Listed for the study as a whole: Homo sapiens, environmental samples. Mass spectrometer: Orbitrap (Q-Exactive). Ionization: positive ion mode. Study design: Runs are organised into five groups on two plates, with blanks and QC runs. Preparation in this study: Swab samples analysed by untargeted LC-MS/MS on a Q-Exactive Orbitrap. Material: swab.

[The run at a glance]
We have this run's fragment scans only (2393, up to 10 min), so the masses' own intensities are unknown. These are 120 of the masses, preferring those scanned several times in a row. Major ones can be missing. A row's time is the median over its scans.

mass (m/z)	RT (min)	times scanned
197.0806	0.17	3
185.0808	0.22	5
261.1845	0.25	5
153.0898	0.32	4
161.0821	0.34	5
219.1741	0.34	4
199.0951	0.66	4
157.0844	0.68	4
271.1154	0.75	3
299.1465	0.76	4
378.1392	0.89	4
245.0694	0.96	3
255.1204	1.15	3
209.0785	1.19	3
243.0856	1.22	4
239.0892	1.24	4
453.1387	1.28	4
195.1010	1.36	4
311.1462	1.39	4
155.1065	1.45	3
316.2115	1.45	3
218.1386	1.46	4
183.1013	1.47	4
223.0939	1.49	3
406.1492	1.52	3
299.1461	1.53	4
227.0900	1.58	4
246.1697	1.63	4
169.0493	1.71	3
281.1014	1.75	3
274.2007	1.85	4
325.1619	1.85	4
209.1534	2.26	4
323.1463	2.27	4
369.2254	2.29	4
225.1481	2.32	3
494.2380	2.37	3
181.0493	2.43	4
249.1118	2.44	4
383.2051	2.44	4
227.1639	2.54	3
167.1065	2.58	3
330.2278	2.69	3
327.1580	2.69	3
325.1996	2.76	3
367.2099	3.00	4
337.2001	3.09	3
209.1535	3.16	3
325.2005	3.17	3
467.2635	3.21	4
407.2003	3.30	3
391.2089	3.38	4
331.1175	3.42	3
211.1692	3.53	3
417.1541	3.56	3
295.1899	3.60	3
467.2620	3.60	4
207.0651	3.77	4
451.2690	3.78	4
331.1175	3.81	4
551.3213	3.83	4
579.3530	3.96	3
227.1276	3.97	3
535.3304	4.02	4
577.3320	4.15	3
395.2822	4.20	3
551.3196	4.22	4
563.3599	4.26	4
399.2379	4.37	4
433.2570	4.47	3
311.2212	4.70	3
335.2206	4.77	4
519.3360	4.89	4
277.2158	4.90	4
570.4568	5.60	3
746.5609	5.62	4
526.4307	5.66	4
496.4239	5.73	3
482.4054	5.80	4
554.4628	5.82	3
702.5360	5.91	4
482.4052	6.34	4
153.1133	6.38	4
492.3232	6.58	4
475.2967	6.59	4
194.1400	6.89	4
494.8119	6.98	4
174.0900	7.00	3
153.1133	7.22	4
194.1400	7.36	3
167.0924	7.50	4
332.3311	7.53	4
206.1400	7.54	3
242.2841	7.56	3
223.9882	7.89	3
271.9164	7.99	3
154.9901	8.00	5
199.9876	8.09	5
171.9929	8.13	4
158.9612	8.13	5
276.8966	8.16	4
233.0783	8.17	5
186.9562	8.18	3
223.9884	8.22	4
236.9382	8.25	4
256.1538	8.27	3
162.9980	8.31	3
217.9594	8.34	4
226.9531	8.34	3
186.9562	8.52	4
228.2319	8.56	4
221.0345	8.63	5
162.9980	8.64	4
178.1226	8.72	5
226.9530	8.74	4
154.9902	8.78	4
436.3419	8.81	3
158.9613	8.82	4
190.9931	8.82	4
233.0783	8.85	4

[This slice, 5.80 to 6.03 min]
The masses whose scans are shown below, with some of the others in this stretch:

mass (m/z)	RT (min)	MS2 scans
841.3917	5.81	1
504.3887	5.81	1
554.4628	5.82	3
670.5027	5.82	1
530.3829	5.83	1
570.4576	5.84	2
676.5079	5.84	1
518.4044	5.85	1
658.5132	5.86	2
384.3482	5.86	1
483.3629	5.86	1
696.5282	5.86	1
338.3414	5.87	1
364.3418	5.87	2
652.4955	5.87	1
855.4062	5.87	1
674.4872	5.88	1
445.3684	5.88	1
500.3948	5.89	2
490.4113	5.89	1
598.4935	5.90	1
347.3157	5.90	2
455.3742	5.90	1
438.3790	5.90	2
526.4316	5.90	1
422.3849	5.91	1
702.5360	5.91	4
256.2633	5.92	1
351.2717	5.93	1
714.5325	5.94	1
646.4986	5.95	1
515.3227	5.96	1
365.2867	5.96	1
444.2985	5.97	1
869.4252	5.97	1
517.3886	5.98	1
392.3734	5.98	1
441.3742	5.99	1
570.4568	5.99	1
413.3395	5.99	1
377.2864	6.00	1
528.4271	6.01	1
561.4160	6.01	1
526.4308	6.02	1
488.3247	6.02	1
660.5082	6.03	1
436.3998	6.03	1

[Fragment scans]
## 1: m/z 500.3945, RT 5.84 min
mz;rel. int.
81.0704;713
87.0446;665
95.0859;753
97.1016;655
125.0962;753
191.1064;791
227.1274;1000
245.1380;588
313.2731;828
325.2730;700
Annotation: Ion formula probably C28H54NO6+. This scan alone may not settle the call.
Peak formulas, by exact mass:
  81.0704 C6H9+
  87.0446 C4H7O2+
  95.0859 C7H11+
  97.1016 C7H13+
  191.1064 C12H15O2+
  227.1274 C12H19O4+
  245.1380 C12H21O5+
  313.2731 C19H37O3+
  325.2730 C20H37O3+

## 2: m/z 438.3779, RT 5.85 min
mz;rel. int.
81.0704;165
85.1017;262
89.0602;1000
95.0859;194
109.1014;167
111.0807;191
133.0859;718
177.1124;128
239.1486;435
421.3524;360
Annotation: Ion formula probably C23H52NO6+. Class: Organooxygen compounds.
Peak formulas, by exact mass:
  81.0704 C6H9+
  85.1017 C6H13+
  95.0859 C7H11+
  109.1014 C8H13+
  111.0807 C7H11O+
  239.1486 C10H23O6+
  421.3524 C23H49O6+ loss of NH3
Chance of each structure for C23H48O6 [M+NH4]+:
  2-[2-[2-[2-(2-tridecoxyethoxy)ethoxy]ethoxy]ethoxy]ethanol, CCCCCCCCCCCCCOCCOCCOCCOCCOCCO: 0.37
  something else: 0.63

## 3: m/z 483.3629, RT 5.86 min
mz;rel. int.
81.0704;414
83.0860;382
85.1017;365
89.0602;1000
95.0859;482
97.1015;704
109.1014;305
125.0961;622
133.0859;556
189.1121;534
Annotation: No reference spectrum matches. No confident formula. By mass alone: 109.1014 C8H13+, 97.1015 C7H13+, 95.0859 C7H11+, 89.0602 C4H9O2+, 85.1017 C6H13+, 83.0860 C6H11+, 81.0704 C6H9+.

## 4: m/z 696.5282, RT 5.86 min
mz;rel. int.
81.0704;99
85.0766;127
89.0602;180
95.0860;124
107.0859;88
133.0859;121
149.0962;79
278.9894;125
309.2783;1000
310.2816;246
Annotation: C36H74NO11+; most likely C36H70O11 as [M+NH4]+. No structure assigned. This scan alone may not settle the call.
Peak formulas, by exact mass:
  81.0704 C6H9+
  89.0602 C4H9O2+
  95.0860 C7H11+
  107.0859 C8H11+
  309.2783 C20H37O2+
Chance of each structure for C36H70O11 [M+NH4]+:
  CCCCCCCCCCCC(=O)OCCOCCOCCOCCOCCOCCOCCOCCOC(=O)CCCCCCC: 0.37
  CCCCCCCCCCCC(=O)OCCOCCOCCOCCOCCOCCOCCOCCOC(=O)C(CC)CCCC: 0.08
  something else: 0.55

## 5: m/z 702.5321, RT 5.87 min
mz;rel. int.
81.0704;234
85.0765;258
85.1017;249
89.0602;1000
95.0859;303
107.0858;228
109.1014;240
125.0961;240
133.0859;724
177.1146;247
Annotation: Ion formula probably C35H76NO12+. This scan alone may not settle the call.
Peak formulas, by exact mass:
  81.0704 C6H9+
  85.1017 C6H13+
  89.0602 C4H9O2+
  95.0859 C7H11+
  107.0858 C8H11+
  109.1014 C8H13+
  177.1146 C11H15NO+•

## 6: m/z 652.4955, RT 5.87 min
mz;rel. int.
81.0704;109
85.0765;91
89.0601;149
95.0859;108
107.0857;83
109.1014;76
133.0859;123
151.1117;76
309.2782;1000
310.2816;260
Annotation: Ion formula probably C34H70NO10+. This scan alone may not settle the call.
Peak formulas, by exact mass:
  81.0704 C6H9+
  95.0859 C7H11+
  107.0857 C8H11+
  109.1014 C8H13+
  151.1117 C10H15O+
  309.2782 C20H37O2+
Chance of each structure for C34H66O10 [M+NH4]+:
  CCCCCCCCC=CCCCCCCCC(=O)OCCOCCOCCOCCOCCOCCOCCOCCO: 0.31
  something else: 0.69

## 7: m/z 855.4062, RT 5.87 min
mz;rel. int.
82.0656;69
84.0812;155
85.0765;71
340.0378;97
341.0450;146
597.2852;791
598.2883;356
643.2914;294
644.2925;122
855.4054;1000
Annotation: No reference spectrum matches. No confident formula. By mass alone: 85.0765 C4H9N2+, 84.0812 C5H10N+, 82.0656 C5H8N+.

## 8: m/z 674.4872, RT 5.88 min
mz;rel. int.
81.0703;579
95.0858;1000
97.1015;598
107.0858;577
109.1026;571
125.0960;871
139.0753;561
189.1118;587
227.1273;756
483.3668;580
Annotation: Ion formula probably C36H68NO10+. This scan alone may not settle the call.
Peak formulas, by exact mass:
  81.0703 C6H9+
  95.0858 C7H11+
  97.1015 C7H13+
  107.0858 C8H11+
  139.0753 C8H11O2+
  189.1118 C9H17O4+
  227.1273 C12H19O4+
  483.3668 C28H51O6+

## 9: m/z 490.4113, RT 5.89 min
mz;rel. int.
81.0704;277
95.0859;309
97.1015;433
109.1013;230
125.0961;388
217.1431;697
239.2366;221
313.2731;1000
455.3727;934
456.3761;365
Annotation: Ion formula probably C27H56NO6+.
Peak formulas, by exact mass:
  81.0704 C6H9+
  95.0859 C7H11+
  97.1015 C7H13+
  109.1013 C8H13+
  217.1431 C11H21O4+
  239.2366 C16H31O+
  313.2731 C19H37O3+
  455.3727 C27H51O5+ loss of H2O + NH3

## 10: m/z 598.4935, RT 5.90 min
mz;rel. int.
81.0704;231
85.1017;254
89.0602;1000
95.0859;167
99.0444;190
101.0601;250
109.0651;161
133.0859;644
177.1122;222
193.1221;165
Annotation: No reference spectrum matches. No confident formula. By mass alone: 109.0651 C7H9O+, 101.0601 C5H9O2+, 99.0444 C5H7O2+, 95.0859 C7H11+, 89.0602 C4H9O2+, 85.1017 C6H13+, 81.0704 C6H9+.

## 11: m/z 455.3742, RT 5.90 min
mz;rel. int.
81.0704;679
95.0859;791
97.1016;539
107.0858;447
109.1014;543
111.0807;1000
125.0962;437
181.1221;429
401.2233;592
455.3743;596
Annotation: Ion formula probably C27H51O5+. This ion alone may not settle the call.
Peak formulas, by exact mass:
  81.0704 C6H9+
  95.0859 C7H11+
  97.1016 C7H13+
  107.0858 C8H11+
  109.1014 C8H13+
  111.0807 C7H11O+
  181.1221 C11H17O2+
  455.3743 C27H51O5+ precursor

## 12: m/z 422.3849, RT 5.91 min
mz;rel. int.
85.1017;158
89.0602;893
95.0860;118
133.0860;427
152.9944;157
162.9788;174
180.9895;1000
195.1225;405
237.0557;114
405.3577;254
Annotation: Ion formula probably C23H52NO5+.
Peak formulas, by exact mass:
  85.1017 C6H13+
  95.0860 C7H11+
  195.1225 C8H19O5+
  405.3577 C23H49O5+ loss of NH3

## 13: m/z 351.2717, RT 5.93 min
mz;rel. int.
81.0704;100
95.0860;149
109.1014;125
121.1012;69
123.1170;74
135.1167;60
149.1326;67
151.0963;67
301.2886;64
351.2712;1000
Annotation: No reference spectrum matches. Formula candidates: C22H39OS+ 0.37. By mass alone: 149.1326 C11H17+, 135.1167 C10H15+, 123.1170 C9H15+, 109.1014 C8H13+, 95.0860 C7H11+, 81.0704 C6H9+.

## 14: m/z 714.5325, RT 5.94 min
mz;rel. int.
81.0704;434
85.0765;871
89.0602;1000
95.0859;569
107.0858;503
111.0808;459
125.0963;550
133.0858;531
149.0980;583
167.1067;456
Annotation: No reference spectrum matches. No confident formula. By mass alone: 111.0808 C7H11O+, 107.0858 C8H11+, 95.0859 C7H11+, 89.0602 C4H9O2+, 85.0765 C4H9N2+, 81.0704 C6H9+.

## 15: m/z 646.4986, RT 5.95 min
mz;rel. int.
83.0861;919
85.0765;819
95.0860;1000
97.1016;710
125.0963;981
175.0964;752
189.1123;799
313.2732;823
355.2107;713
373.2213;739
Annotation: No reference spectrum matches. No confident formula. By mass alone: 97.1016 C7H13+, 95.0860 C7H11+, 85.0765 C4H9N2+, 83.0861 C6H11+.

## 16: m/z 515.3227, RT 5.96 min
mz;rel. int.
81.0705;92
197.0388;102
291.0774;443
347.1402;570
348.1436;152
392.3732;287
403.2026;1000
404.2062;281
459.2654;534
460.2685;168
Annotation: Ion formula probably C24H51O9S+. This scan alone may not settle the call.

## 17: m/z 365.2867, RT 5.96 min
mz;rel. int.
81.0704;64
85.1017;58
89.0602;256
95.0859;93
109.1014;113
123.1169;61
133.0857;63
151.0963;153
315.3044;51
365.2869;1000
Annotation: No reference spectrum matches. No confident formula. By mass alone: 123.1169 C9H15+, 109.1014 C8H13+, 95.0859 C7H11+, 89.0602 C4H9O2+, 85.1017 C6H13+, 81.0704 C6H9+.

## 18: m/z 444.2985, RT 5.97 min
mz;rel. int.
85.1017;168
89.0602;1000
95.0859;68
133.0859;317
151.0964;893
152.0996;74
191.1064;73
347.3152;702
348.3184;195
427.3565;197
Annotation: [M+NH4]+ of C20H42O7S; probably 2-[2-(2-tetradecoxyethoxy)ethoxy]ethyl hydrogen sulfate, CCCCCCCCCCCCCCOCCOCCOCCOS(=O)(=O)O or a near isomer. Class: Organic sulfuric acids and derivatives.
Peak formulas, by exact mass:
  85.1017 C6H13+
  89.0602 C4H9O2+
  95.0859 C7H11+
  151.0964 C6H15O4+
  191.1064 C12H15O2+
  347.3152 C20H43O4+ loss of H3NO3S

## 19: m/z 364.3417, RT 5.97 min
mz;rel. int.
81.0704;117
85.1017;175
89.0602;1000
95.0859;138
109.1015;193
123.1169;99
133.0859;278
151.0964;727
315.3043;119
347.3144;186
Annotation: Ion formula probably C20H46NO4+.
Peak formulas, by exact mass:
  81.0704 C6H9+
  85.1017 C6H13+
  95.0859 C7H11+
  109.1015 C8H13+
  123.1169 C9H15+
  151.0964 C6H15O4+
  347.3144 C20H43O4+ loss of NH3
Chance of each structure for C20H42O4 [M+NH4]+:
  2-[2-(2-tetradecoxyethoxy)ethoxy]ethanol, CCCCCCCCCCCCCCOCCOCCOCCO: 0.44
  2-[2-(2-tetradecan-2-yloxyethoxy)ethoxy]ethanol, CCCCCCCCCCCCC(C)OCCOCCOCCO: 0.06
  something else: 0.50

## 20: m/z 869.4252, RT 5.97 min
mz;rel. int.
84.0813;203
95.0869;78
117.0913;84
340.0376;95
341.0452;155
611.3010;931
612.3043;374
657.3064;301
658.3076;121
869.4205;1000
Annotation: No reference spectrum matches. No confident formula. By mass alone: 117.0913 C6H13O2+, 84.0813 C5H10N+.

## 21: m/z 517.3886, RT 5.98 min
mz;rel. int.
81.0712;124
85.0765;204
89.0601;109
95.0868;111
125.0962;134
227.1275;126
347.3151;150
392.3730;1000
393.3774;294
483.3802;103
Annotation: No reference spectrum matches. No confident formula. By mass alone: 89.0601 C4H9O2+, 85.0765 C4H9N2+.

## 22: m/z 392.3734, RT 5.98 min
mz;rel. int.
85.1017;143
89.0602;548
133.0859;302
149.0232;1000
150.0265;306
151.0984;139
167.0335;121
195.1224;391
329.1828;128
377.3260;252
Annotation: Ion formula probably C22H50NO4+.

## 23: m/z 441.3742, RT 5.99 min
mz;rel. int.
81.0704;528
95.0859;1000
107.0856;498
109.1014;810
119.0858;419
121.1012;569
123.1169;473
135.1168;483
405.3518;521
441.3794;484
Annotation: C30H49O2+; most likely C30H48O2 as [M+H]+. No structure assigned. Class: Prenol lipids. This scan alone may not settle the call.
Peak formulas, by exact mass:
  81.0704 C6H9+
  95.0859 C7H11+
  107.0856 C8H11+
  109.1014 C8H13+
  119.0858 C9H11+
  123.1169 C9H15+
  135.1168 C10H15+
  405.3518 C30H45+ loss of 2 H2O
Chance of each structure for C30H48O2 [M+H]+:
  CC(C)C1CCC2(C)C3C(C=C4C5CC(C)(C)CCC5(C)CCC42C)OC(=O)CCC13C: 0.05
  11-oxo-beta-amyrin, CC1(C)CCC2(C)CCC3(C)C(=CC(=O)C4C5(C)CCC(O)C(C)(C)C5CCC43C)C2C1: 0.04
  11-oxo-alpha-amyrin, CC1CCC2(C)CCC3(C)C(=CC(=O)C4C5(C)CCC(O)C(C)(C)C5CCC43C)C2C1C: 0.04
  something else: 0.87

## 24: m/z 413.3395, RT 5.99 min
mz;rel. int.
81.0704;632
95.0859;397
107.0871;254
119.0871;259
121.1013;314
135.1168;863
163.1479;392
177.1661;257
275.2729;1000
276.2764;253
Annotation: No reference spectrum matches. Formula candidates: C28H45O2+ 0.32. By mass alone: 163.1479 C12H19+, 135.1168 C10H15+, 95.0859 C7H11+, 81.0704 C6H9+.

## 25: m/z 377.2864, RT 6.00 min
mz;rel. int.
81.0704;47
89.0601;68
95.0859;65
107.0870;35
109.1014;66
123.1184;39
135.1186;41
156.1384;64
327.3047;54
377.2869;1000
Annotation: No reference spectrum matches. No confident formula. By mass alone: 156.1384 C9H18NO+, 109.1014 C8H13+, 95.0859 C7H11+, 89.0601 C4H9O2+, 81.0704 C6H9+.

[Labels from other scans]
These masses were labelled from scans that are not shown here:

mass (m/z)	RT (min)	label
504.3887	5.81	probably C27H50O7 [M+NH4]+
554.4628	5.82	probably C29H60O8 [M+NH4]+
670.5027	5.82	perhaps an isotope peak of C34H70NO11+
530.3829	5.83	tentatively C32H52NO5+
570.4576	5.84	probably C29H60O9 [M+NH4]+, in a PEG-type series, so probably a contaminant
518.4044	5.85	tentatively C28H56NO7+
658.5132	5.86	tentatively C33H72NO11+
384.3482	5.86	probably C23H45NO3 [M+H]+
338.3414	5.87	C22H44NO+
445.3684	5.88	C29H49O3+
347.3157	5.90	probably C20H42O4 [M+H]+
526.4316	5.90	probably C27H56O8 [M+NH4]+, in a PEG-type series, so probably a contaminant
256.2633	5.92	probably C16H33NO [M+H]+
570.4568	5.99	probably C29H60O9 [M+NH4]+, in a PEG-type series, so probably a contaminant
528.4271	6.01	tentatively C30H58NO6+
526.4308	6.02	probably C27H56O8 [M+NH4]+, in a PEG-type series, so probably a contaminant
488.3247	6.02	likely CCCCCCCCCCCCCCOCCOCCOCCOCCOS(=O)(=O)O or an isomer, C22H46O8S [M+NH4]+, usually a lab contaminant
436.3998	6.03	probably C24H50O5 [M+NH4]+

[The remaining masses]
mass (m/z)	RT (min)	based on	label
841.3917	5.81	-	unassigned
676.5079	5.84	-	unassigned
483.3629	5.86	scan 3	unassigned
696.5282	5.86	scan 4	probably C36H70O11 [M+NH4]+
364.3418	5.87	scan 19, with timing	probably [M+NH4]+ of the molecule that gives 347.3157 (C20H42O4)
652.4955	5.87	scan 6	tentatively C34H70NO10+
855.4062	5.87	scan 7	unassigned
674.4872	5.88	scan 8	tentatively C36H68NO10+
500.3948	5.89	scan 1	tentatively C28H54NO6+
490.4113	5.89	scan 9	tentatively C27H56NO6+
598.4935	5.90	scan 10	unassigned
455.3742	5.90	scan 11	tentatively C27H51O5+
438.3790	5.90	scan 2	tentatively C23H52NO6+, in a PEG-type series, so probably a contaminant
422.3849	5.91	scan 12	tentatively C23H52NO5+
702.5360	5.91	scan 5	tentatively C35H76NO12+
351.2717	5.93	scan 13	unassigned
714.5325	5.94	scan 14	unassigned
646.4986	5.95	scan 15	unassigned
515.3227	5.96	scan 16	tentatively C24H51O9S+
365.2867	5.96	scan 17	unassigned
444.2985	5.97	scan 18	likely 2-[2-(2-tetradecoxyethoxy)ethoxy]ethyl hydrogen sulfate or an isomer, C20H42O7S [M+NH4]+, usually a lab contaminant
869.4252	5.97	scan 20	unassigned
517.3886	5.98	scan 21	unassigned
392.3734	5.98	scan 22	tentatively C22H50NO4+
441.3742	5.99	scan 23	probably C30H48O2 [M+H]+
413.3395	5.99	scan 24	unassigned
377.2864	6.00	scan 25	unassigned
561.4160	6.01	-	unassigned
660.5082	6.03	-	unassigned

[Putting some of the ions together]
- At 5.90 min, 2 masses probably come from one molecule, C20H42O4: 347.3157 [M+H]+ and 364.3418 [M+NH4]+.